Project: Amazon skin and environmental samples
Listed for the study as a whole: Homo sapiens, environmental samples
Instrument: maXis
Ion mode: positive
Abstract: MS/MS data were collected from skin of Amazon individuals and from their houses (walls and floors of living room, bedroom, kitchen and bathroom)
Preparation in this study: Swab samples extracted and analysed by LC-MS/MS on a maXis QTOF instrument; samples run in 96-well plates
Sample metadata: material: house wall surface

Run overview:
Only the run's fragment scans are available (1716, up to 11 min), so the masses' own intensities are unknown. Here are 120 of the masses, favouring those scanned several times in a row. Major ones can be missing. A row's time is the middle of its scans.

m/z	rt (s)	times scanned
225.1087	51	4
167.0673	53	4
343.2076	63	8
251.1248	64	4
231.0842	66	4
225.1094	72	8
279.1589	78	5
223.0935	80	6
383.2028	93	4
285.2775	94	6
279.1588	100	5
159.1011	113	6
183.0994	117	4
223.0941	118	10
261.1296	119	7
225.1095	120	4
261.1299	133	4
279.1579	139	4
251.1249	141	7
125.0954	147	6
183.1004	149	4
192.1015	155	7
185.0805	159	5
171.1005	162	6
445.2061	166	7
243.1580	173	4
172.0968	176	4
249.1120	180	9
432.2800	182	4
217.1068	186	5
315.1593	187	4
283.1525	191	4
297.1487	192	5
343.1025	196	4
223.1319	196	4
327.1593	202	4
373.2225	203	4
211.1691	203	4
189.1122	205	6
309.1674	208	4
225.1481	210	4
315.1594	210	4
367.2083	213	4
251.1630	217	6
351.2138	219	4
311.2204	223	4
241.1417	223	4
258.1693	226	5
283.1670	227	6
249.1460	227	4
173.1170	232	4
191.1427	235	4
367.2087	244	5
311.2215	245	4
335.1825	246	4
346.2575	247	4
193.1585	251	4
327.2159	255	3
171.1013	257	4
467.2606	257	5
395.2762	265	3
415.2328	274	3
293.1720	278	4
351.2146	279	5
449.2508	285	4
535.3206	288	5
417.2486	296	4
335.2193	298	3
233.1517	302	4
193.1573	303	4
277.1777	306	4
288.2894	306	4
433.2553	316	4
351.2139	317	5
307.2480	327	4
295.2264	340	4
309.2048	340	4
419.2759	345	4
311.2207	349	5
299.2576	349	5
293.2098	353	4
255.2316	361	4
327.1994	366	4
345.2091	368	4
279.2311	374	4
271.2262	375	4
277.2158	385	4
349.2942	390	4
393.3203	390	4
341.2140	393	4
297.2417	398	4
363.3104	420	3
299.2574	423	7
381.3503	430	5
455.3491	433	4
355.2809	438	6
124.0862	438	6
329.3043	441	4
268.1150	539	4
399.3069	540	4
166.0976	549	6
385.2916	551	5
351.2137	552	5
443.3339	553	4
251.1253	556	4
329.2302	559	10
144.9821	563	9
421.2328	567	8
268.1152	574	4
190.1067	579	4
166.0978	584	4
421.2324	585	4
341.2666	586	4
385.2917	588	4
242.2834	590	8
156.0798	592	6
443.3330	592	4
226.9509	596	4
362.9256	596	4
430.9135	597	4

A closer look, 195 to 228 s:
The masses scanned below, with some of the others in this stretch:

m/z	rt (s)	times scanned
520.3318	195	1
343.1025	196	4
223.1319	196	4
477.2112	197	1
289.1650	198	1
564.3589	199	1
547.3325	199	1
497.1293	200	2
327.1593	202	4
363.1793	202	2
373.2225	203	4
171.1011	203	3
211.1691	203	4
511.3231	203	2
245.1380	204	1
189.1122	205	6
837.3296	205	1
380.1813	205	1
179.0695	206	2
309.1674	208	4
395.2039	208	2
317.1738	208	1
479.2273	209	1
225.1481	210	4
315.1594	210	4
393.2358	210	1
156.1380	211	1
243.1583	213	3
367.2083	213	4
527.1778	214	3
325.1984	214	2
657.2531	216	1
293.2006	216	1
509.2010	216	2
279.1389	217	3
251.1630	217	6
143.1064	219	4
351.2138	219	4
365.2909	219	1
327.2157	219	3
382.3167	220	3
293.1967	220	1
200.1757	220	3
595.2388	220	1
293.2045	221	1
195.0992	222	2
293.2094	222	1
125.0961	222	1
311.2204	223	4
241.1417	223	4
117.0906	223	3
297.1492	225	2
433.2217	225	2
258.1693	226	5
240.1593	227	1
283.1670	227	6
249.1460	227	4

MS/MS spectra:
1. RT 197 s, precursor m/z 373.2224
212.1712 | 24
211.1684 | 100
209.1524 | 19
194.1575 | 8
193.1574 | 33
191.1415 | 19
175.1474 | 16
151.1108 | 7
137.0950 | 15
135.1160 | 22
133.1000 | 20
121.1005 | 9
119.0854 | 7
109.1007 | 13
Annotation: [M+H]+ of C19H32O7; a weak lead is CC1=C(CCC(C)OC2OC(CO)C(O)C(O)C2O)C(C)(C)CC(=O)C1 or something close to it. (p = 0.53). Likely class: Fatty Acyls.
Fragment ions: m/z 109.1007 C8H13+ | m/z 119.0854 C9H11+ | m/z 121.1005 C9H13+ | m/z 135.1160 C10H15+ | m/z 151.1108 C10H15O+ | m/z 175.1474 C13H19+ (C6H14O7 lost) | m/z 193.1574 C13H21O+ (C6H12O6 lost) | m/z 209.1524 C13H21O2+ (C6H12O5 lost) | m/z 211.1684 C13H23O2+ (C6H10O5 lost)

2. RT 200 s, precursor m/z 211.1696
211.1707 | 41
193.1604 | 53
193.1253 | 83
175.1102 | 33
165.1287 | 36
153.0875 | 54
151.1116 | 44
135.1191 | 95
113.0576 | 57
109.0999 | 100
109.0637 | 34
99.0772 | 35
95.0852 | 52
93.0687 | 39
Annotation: Composition C13H23O2+; not identified further. A better scan would help confirm this. Some main peaks are unassigned, so the spectrum may be mixed.

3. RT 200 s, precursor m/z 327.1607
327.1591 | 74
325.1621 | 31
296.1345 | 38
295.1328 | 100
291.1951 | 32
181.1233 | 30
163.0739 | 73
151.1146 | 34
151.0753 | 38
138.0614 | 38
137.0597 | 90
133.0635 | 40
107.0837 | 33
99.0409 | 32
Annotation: C20H23O4+; most likely C20H22O4 as [M+H]+. No structure assigned. Some main peaks are unassigned, so the spectrum may be mixed.

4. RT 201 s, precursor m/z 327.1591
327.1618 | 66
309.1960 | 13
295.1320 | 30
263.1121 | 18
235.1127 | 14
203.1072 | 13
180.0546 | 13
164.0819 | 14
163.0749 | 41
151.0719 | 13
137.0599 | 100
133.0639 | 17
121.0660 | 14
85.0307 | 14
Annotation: Losses from the precursor: CH4O to 295.1320. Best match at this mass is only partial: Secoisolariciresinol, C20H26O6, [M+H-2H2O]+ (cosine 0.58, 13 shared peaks).

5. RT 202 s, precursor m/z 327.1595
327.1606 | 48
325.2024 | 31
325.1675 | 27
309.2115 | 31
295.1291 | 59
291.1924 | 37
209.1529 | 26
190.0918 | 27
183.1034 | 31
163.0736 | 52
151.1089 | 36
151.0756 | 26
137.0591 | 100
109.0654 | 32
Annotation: C20H23O4+; most likely C20H22O4 as [M+H]+. No structure assigned. Some main peaks are unassigned, so the spectrum may be mixed.

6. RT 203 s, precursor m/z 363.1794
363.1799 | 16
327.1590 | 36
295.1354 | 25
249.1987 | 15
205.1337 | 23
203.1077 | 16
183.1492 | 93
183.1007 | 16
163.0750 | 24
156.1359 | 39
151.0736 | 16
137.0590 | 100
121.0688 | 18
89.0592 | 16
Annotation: C20H27O6+; most likely C20H26O6 as [M+H]+. No structure assigned. Some main peaks are unassigned, so the spectrum may be mixed.

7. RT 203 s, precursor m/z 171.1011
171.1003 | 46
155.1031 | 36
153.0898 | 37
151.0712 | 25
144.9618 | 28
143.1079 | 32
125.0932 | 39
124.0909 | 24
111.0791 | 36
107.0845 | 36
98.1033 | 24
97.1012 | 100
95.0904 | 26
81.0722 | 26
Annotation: Best ion formula, uncertain: C9H15O3+. Some main peaks are unassigned, so the spectrum may be mixed.

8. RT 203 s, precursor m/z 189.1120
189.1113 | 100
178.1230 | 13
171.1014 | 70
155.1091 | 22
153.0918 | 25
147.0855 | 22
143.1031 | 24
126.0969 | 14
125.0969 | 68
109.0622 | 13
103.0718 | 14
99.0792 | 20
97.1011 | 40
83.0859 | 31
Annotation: Composition C9H17O4+; not identified further.

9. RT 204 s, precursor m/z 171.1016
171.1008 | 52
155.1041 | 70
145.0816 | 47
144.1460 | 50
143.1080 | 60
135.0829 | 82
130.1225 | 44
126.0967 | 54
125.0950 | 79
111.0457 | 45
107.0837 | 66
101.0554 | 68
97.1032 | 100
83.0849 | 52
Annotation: Best ion formula, uncertain: C9H15O3+. Some main peaks are unassigned, so the spectrum may be mixed.

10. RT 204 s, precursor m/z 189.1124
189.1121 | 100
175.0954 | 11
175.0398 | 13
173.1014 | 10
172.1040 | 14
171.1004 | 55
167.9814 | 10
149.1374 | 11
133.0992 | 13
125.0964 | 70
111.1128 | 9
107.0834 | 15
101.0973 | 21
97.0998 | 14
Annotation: Composition C9H17O4+; not identified further.

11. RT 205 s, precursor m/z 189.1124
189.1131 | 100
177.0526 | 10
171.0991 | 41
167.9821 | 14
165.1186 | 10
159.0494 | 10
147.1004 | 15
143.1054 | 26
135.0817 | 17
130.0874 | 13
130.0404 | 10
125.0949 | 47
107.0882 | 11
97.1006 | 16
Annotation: Composition C9H17O4+; not identified further. A better scan would help confirm this.

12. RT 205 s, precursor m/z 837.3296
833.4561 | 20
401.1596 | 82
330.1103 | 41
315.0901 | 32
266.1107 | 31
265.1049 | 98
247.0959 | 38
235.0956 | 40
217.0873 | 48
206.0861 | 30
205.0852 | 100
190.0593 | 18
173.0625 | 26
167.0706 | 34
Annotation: Composition C44H53O16+; not identified further. (p = 1.00).
Fragment ions: m/z 167.0706 C9H11O3+ | m/z 205.0852 C12H13O3+ | m/z 217.0873 C13H13O3+ | m/z 235.0956 C13H15O4+ | m/z 247.0959 C14H15O4+ | m/z 315.0901 C10H19O11+ | m/z 330.1103 C18H18O6+• | m/z 401.1596 C22H25O7+

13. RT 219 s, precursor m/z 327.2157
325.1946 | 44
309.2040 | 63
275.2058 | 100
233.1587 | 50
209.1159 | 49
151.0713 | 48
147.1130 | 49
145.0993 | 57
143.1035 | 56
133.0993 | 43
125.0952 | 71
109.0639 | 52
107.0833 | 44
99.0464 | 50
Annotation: Composition C18H31O5+; not identified further. A better scan would help confirm this. Some main peaks are unassigned, so the spectrum may be mixed.

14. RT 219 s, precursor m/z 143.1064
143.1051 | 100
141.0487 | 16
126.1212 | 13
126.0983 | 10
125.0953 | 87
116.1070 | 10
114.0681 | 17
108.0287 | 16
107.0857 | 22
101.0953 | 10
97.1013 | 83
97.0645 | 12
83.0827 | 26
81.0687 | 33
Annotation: Losses from the precursor: H2O to 125.0953, 2 H2O to 107.0857, CH2O2 to 97.1013, C2H6O to 97.0645. Small ions: 97.1013 C7H13+.

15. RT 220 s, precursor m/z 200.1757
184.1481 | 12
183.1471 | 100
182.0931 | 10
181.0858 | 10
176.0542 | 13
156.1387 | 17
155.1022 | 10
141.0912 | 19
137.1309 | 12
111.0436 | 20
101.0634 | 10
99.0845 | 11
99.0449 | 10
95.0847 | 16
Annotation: Best ion formula, uncertain: C10H22N3O+. A better scan would help confirm this.

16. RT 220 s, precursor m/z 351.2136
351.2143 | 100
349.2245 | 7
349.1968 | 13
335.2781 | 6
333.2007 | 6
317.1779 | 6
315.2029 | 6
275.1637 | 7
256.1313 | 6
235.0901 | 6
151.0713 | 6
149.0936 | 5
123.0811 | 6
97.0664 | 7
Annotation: Best ion formula, uncertain: C18H32NaO5+. The call may need more than this one scan.

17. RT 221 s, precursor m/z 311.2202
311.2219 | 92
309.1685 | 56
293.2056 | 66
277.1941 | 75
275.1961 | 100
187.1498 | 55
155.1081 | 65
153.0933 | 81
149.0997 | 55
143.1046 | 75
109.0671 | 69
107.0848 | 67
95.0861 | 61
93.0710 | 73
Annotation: Composition C18H31O4+; not identified further. A better scan would help confirm this.

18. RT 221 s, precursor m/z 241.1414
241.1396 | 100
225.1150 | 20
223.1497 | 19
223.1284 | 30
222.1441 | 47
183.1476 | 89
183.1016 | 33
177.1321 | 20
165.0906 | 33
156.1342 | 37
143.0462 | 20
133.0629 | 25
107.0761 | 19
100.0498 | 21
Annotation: Small ions: 100.0498 C3H6N3O+.

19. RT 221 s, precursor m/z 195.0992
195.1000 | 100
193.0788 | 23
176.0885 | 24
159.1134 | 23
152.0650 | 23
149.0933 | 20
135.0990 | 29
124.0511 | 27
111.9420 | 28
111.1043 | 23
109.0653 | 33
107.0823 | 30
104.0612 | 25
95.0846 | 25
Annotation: Best ion formula, uncertain: C9H16NaO3+. A better scan would help confirm this.

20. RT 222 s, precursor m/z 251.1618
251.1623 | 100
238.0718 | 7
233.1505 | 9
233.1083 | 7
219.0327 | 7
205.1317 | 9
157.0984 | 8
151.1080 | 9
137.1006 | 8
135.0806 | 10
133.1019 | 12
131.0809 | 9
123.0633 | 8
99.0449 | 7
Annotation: Best ion formula, uncertain: C13H24NaO3+. A better scan would help confirm this.

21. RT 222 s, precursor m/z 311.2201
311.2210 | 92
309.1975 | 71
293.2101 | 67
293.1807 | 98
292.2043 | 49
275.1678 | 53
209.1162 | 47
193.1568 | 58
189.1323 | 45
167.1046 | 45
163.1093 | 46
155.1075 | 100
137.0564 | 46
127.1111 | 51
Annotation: Composition C18H31O4+; not identified further. A better scan would help confirm this. Some main peaks are unassigned, so the spectrum may be mixed.

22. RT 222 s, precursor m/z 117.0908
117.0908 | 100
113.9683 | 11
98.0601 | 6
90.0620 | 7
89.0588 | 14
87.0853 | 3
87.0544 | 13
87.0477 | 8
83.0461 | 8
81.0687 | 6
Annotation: C6H13O2+; most likely C6H12O2 as [M+H]+. No structure assigned.

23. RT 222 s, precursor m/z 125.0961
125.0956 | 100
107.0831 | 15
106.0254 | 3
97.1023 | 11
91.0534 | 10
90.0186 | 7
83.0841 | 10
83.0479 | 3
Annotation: Composition C8H13O+; not identified further. A better scan would help confirm this.

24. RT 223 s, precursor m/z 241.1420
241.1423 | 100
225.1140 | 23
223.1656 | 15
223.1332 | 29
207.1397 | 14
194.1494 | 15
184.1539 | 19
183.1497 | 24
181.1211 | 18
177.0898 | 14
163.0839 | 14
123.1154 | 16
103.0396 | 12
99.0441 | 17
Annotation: Best ion formula, uncertain: C13H21O4+. A better scan would help confirm this.

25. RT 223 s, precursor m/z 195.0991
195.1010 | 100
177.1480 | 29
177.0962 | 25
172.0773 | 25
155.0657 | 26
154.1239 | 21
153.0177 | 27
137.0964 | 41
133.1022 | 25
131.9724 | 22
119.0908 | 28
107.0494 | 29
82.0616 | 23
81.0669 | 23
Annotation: No confident match or formula.

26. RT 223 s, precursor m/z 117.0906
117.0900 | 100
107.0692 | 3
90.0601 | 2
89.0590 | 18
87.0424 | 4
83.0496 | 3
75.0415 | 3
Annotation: C6H13O2+; most likely C6H12O2 as [M+H]+. No structure assigned. A better scan would help confirm this. (p = 0.70).
Fragment ions: m/z 83.0496 C5H7O+ | m/z 89.0590 C4H9O2+ (C2H4 lost) | m/z 117.0900 C6H13O2+ (precursor)
Structure candidates for C6H12O2 [M+H]+, most likely first: 0.20 ethyl butanoate, CCCC(=O)OCC | 0.14 Ethyl isobutyrate, CCOC(=O)C(C)C | 0.10 Butyl acetate, CCCCOC(C)=O | 0.03 2-ethyl-1,3-dioxane, CCC1OCCCO1 | 0.53 other

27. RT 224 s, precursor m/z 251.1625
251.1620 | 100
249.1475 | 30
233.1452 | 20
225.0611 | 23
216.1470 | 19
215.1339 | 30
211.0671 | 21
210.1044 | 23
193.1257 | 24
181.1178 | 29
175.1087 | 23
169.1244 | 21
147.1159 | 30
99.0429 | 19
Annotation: Best ion formula, uncertain: C13H24NaO3+. A better scan would help confirm this. Some main peaks are unassigned, so the spectrum may be mixed.

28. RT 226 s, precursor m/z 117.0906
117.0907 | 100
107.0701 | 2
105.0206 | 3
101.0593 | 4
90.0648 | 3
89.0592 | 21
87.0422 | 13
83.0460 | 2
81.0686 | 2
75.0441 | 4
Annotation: C6H13O2+; most likely C6H12O2 as [M+H]+. No structure assigned. A better scan would help confirm this. (p = 0.93).
Fragment ions: m/z 75.0441 C3H7O2+ (C3H6 lost) | m/z 89.0592 C4H9O2+ (C2H4 lost) | m/z 101.0593 C5H9O2+ (CH4 lost) | m/z 117.0907 C6H13O2+ (precursor)
Structure candidates for C6H12O2 [M+H]+, most likely first: 0.25 hexanoate, CCCCCC(=O)O | 0.09 2-Methylvaleric Acid, CCCC(C)C(=O)O | 0.06 CCC(C)CC(=O)O | 0.05 2-ethylbutyric acid, CCC(CC)C(=O)O | 0.05 4-Methylvaleric acid, CC(C)CCC(=O)O | 0.50 other

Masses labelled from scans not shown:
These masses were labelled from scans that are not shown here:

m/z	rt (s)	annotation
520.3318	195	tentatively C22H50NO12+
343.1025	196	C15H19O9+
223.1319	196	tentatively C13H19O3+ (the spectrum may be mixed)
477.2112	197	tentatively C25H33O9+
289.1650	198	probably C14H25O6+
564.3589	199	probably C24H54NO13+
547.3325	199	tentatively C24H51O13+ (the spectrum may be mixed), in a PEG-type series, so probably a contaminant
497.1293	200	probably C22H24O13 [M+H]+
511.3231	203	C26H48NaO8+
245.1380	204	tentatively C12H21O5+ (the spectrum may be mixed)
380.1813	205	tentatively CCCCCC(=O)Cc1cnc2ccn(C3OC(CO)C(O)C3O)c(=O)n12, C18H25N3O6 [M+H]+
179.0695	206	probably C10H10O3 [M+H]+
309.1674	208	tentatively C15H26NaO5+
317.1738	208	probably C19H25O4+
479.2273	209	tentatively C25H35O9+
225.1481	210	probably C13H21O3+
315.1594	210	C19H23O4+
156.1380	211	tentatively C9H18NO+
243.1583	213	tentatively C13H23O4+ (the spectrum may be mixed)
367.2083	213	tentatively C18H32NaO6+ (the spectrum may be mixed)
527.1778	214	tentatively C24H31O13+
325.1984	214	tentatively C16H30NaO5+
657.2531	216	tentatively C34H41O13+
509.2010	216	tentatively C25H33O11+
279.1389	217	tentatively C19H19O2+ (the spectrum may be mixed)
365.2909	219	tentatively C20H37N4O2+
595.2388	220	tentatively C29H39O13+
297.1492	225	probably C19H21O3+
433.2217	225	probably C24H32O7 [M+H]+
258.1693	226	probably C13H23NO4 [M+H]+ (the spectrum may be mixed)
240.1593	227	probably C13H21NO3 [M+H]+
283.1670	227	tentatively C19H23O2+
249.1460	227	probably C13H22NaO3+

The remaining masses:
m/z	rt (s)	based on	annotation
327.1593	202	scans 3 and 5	probably C20H22O4 [M+H]+ (the spectrum may be mixed)
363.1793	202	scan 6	probably C20H26O6 [M+H]+ (the spectrum may be mixed)
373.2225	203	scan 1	tentatively CC1=C(CCC(C)OC2OC(CO)C(O)C(O)C2O)C(C)(C)CC(=O)C1 or an isomer, C19H32O7 [M+H]+
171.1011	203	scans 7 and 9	tentatively C9H15O3+ (the spectrum may be mixed)
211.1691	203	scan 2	probably C13H23O2+ (the spectrum may be mixed)
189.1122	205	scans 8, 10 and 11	probably C9H17O4+
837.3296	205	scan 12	C44H53O16+
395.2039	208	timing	probably [M+Na]+ of the molecule that gives 373.2225 (C19H32O7)
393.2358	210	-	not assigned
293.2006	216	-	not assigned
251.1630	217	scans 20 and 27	tentatively C13H24NaO3+
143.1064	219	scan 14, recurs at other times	not assigned (perhaps background, or a peak's tail)
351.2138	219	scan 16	tentatively C18H32NaO5+
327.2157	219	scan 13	probably C18H31O5+ (the spectrum may be mixed)
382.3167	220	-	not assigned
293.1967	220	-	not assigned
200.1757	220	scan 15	tentatively C10H22N3O+
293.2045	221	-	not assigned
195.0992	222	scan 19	tentatively C9H16NaO3+
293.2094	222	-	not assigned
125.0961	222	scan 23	probably C8H13O+
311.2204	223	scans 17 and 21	probably C18H31O4+
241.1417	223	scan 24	tentatively C13H21O4+
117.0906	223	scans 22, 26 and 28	probably C6H12O2 [M+H]+

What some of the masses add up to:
- At 203 s, 2 masses probably come from one molecule, tentatively CC1=C(CCC(C)OC2OC(CO)C(O)C(O)C2O)C(C)(C)CC(=O)C1 or an isomer (C19H32O7): 373.2225 [M+H]+ and 395.2039 [M+Na]+.